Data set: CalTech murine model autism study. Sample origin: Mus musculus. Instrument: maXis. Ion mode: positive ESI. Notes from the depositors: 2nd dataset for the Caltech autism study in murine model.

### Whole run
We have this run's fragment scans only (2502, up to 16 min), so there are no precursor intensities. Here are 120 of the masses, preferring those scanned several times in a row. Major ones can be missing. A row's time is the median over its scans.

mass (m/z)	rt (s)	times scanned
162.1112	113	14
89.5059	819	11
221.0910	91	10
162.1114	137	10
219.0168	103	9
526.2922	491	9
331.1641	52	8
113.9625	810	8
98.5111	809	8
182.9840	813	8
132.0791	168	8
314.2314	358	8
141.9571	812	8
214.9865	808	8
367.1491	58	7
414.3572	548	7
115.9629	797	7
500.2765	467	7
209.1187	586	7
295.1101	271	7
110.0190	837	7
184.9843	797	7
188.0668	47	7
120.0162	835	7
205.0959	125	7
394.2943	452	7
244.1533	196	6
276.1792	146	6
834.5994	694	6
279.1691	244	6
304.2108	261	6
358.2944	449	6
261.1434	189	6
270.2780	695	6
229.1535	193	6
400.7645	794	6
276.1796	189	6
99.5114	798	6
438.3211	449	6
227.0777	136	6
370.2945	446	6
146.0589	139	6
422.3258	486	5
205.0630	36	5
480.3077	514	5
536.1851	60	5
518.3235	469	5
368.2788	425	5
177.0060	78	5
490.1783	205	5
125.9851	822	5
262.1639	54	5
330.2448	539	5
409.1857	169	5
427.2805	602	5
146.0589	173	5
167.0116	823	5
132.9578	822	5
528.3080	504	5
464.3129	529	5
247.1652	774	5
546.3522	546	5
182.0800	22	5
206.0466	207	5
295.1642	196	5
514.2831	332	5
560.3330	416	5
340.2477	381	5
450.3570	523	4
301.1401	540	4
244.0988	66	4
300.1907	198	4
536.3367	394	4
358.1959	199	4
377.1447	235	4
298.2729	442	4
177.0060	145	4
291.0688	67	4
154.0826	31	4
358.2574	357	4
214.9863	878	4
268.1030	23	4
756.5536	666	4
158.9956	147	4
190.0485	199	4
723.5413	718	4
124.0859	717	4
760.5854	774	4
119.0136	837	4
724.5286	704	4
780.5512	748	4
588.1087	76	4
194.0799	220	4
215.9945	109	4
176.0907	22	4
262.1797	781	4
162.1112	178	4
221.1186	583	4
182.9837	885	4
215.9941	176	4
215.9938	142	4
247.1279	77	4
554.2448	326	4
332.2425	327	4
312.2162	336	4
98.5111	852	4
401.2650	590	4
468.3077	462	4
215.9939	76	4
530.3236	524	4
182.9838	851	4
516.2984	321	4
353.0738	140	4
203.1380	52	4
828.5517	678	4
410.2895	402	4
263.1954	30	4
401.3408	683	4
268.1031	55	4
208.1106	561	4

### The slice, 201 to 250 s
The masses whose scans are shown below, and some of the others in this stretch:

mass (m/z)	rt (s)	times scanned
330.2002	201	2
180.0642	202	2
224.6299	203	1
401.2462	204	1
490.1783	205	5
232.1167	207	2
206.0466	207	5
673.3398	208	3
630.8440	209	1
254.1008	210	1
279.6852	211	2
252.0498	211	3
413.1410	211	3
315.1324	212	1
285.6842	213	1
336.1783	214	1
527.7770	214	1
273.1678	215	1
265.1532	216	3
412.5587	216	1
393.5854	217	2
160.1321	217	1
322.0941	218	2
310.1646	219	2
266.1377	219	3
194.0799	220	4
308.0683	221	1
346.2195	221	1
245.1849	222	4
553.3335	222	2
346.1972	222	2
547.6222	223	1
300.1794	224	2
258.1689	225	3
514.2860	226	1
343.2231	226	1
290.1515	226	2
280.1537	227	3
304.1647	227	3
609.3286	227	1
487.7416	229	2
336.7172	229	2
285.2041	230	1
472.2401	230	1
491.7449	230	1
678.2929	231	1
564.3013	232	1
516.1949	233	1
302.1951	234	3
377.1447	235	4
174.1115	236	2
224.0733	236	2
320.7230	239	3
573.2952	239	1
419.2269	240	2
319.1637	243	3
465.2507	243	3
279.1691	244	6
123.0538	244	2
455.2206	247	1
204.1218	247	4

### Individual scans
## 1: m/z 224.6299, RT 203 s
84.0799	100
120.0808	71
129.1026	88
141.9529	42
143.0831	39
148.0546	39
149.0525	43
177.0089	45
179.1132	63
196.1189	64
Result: No annotation.

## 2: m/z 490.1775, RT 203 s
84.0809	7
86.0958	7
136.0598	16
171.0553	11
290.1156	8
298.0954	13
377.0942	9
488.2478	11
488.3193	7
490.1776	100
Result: By mass alone: 86.0958 C5H12N+, 84.0809 C5H10N+.

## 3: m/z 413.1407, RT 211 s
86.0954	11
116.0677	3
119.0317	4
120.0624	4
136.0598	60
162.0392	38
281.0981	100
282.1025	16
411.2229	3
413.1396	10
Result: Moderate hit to N6-Threonylcarbamoyladenosine, CC(O)C(NC(=O)Nc1ncnc2c1ncn2C1OC(CO)C(O)C1O)C(=O)O; C15H20N6O8 as [M+H]+. The formula is firmer than the structure. Class: Purine nucleosides.

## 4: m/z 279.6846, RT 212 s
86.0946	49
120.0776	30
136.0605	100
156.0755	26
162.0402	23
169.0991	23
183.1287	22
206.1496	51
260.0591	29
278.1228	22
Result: No confident match or formula.

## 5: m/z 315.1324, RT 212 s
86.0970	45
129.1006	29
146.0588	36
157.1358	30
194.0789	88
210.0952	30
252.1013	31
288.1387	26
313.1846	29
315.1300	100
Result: By mass alone: 86.0970 C5H12N+.

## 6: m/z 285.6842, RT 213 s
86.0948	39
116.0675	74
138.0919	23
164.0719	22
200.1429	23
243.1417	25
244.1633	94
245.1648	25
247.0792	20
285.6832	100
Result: Unknown.

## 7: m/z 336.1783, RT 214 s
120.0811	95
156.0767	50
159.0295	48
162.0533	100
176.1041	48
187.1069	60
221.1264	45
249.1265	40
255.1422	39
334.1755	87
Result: Ion formula probably C18H26NO5+. Another ion of the same compound would help confirm this.

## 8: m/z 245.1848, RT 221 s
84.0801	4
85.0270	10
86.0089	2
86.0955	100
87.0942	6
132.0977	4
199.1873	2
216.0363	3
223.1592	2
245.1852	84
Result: Ion C12H25N2O3+, likely [M+H]+ of C12H24N2O3; structure open. Class: Carboxylic acids and derivatives. A better scan would help confirm this.
Structure candidates for C12H24N2O3 [M+H]+, most likely first: Leucylleucine, CC(C)CC(N)C(=O)NC(CC(C)C)C(=O)O: 0.07; H-Leu-Ile-OH, CCC(C)C(NC(=O)C(N)CC(C)C)C(=O)O: 0.05; other: 0.88

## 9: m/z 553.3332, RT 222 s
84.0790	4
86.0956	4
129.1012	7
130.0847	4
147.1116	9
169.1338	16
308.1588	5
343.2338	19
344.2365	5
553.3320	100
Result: By mass alone: 169.1338 C9H17N2O+, 86.0956 C5H12N+, 84.0790 C5H10N+.

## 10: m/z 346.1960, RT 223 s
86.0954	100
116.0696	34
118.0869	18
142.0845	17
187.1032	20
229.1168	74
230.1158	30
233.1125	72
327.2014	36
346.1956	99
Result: Formula candidates: C15H28N3O6+ 0.12. By mass alone: 118.0869 C5H12NO2+, 116.0696 C5H10NO2+, 86.0954 C5H12N+.

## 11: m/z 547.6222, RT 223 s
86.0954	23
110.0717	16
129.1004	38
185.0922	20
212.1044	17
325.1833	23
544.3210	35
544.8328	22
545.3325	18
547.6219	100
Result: By mass alone: 86.0954 C5H12N+.

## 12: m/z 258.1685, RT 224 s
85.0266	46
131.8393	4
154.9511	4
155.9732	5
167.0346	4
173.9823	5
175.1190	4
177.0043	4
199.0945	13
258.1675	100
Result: Ion formula probably C13H24NO4+.

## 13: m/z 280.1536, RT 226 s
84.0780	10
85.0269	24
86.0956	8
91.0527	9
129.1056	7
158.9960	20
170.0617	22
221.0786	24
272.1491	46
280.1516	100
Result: The ion is C15H22NO4+. A better scan would help confirm this.

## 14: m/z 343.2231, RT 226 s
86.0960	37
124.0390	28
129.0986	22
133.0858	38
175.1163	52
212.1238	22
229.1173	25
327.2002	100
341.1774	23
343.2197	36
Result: By mass alone: 86.0960 C5H12N+.

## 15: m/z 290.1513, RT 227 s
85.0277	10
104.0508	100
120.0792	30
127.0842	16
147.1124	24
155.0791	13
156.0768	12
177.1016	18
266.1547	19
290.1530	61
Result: Not annotated.

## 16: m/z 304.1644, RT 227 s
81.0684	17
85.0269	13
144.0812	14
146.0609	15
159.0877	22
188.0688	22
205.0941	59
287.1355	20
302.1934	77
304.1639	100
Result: Ion formula probably C16H22N3O3+.

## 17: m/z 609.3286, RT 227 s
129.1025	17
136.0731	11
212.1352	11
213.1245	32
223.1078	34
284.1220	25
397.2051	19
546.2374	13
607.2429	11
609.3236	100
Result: Ion C33H45N4O7+, likely [M+H]+ of C33H44N4O7; structure open. Class: Tetrapyrroles and derivatives. A better scan would help confirm this.

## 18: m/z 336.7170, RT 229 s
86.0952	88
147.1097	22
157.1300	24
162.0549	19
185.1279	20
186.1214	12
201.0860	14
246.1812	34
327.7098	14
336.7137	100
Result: By mass alone: 86.0952 C5H12N+.

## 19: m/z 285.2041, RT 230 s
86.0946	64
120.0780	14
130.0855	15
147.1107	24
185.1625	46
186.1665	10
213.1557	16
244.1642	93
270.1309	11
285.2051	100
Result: By mass alone: 86.0946 C5H12N+.

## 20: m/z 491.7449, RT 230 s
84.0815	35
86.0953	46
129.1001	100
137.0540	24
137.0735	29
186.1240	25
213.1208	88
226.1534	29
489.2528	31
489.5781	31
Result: By mass alone: 86.0953 C5H12N+, 84.0815 C5H10N+.

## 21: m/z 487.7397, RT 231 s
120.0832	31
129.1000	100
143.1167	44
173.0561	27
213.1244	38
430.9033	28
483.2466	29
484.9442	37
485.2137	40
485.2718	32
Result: Unknown.

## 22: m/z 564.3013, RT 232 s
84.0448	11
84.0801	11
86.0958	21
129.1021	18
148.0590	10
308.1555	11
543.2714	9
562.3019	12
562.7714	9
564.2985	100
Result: Ion formula probably C28H48NNaO7P+. A better scan would help confirm this.

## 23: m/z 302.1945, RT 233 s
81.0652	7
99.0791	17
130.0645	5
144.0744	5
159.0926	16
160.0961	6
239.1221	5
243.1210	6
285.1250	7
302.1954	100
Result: Ion formula probably C15H28NO5+. A better scan would help confirm this.

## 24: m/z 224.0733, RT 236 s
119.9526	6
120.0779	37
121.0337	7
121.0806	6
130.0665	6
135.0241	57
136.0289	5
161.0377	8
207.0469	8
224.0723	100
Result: Ion formula probably C11H14NO2S+. A better scan would help confirm this.

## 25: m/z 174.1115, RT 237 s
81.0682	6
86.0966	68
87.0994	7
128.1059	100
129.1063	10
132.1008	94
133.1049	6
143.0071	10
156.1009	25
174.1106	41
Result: Tentatively N-acetyl-l-leucine, CC(=O)NC(CC(C)C)C(=O)O or a related isomer (C8H15NO3, [M+H]+). Class: Carboxylic acids and derivatives. A better scan would help confirm this.

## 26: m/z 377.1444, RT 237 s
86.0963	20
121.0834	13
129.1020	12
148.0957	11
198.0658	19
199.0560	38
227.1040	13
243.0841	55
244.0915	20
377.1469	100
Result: Tentatively Riboflavin, Cc1cc2nc3c(=O)[nH]c(=O)nc-3n(CC(O)C(O)C(O)CO)c2cc1C (C17H20N4O6, [M+H]+). Class: Pteridines and derivatives.
Structure candidates for C17H20N4O6 [M+H]+, most likely first: Riboflavin, Cc1cc2nc3c(=O)[nH]c(=O)nc-3n(CC(O)C(O)C(O)CO)c2cc1C: 0.58; Cc1ccc2c(nc3c(=O)[nH]c(=O)nc-3n2CC(O)C(O)C(O)CO)c1C: 0.12; other: 0.30

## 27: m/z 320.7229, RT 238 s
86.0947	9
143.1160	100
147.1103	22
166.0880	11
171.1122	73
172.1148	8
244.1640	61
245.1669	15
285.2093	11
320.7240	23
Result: By mass alone: 86.0947 C5H12N+.

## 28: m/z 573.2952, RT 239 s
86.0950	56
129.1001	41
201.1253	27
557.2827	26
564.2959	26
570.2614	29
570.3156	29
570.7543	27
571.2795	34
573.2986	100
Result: By mass alone: 86.0950 C5H12N+.

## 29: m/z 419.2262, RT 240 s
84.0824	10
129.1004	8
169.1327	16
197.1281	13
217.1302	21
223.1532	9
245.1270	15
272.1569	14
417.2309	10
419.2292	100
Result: Unknown.

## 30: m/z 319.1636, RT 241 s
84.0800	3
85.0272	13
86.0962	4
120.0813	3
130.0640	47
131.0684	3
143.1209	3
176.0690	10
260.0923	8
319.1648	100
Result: Tentatively C[N+](C)(C)CC(CC(=O)[O-])OC(=O)Cc1c[nH]c2ccccc12 (C17H22N2O4, [M+H]+). Class: Indoles and derivatives.
Structure candidates for C17H22N2O4 [M+H]+, most likely first: C[N+](C)(C)CC(CC(=O)[O-])OC(=O)Cc1c[nH]c2ccccc12: 0.61; other: 0.39

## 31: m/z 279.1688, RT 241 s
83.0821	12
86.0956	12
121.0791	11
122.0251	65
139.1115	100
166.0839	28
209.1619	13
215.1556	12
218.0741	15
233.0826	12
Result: Tentatively H-Ile-Phe, CCC(C)C(N)C(=O)NC(Cc1ccccc1)C(=O)O or a related isomer (C15H22N2O3, [M+H]+). A better scan would help confirm this.

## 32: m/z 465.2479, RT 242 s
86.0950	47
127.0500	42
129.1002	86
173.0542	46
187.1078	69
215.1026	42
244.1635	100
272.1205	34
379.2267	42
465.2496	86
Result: By mass alone: 86.0950 C5H12N+.

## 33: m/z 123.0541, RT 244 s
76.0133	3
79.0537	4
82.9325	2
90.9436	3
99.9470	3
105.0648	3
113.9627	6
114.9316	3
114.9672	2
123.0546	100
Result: Ion formula probably C6H7N2O+. A better scan would help confirm this.

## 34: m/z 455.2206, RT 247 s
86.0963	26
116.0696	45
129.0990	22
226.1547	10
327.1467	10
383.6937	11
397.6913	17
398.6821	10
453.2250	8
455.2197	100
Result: By mass alone: 116.0696 C5H10NO2+, 86.0963 C5H12N+.

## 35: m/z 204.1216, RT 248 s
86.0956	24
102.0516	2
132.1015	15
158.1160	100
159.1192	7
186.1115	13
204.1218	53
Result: The ion is C9H18NO4+. Class: Carboxylic acids and derivatives.

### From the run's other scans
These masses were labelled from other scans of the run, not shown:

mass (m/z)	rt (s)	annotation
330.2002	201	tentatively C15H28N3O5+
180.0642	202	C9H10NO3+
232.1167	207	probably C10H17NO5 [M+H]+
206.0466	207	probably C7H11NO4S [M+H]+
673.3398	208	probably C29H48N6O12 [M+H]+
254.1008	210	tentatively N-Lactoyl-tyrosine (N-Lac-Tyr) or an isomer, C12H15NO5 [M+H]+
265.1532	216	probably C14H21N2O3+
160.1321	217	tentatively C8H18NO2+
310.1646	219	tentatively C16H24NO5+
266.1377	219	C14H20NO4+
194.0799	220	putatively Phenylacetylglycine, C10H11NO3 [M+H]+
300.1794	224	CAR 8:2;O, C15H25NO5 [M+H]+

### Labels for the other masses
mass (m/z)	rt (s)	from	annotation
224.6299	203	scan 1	unlabelled
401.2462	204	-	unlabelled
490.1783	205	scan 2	unlabelled
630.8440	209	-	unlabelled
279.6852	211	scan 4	unlabelled
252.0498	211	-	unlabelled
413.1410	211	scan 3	tentatively N6-Threonylcarbamoyladenosine or an isomer, C15H20N6O8 [M+H]+
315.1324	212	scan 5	unlabelled
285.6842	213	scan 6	unlabelled
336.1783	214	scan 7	tentatively C18H26NO5+
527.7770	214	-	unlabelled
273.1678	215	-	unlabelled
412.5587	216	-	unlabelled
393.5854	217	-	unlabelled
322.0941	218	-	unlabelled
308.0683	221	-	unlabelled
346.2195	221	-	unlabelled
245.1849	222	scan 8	probably C12H24N2O3 [M+H]+
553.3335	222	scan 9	unlabelled
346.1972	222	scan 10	unlabelled
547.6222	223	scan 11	unlabelled
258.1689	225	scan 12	tentatively C13H24NO4+
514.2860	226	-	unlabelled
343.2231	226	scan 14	unlabelled
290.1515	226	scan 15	unlabelled
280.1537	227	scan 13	probably C15H22NO4+
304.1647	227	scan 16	tentatively C16H22N3O3+
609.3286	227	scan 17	probably C33H44N4O7 [M+H]+
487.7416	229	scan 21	unlabelled
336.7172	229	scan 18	unlabelled
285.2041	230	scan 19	unlabelled
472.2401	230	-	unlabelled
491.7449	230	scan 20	unlabelled
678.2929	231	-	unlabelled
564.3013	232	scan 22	tentatively C28H48NNaO7P+
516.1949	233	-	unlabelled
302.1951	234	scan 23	tentatively C15H28NO5+
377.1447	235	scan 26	tentatively Riboflavin, C17H20N4O6 [M+H]+
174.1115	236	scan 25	tentatively N-acetyl-l-leucine or an isomer, C8H15NO3 [M+H]+
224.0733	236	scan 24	tentatively C11H14NO2S+
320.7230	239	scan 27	unlabelled
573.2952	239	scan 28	unlabelled
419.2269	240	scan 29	unlabelled
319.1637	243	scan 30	tentatively C[N+](C)(C)CC(CC(=O)[O-])OC(=O)Cc1c[nH]c2ccccc12, C17H22N2O4 [M+H]+
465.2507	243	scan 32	unlabelled
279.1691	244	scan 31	tentatively H-Ile-Phe or an isomer, C15H22N2O3 [M+H]+
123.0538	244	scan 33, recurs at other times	tentatively C6H7N2O+ (perhaps background, or a peak's tail)
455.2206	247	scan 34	unlabelled
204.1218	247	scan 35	C9H18NO4+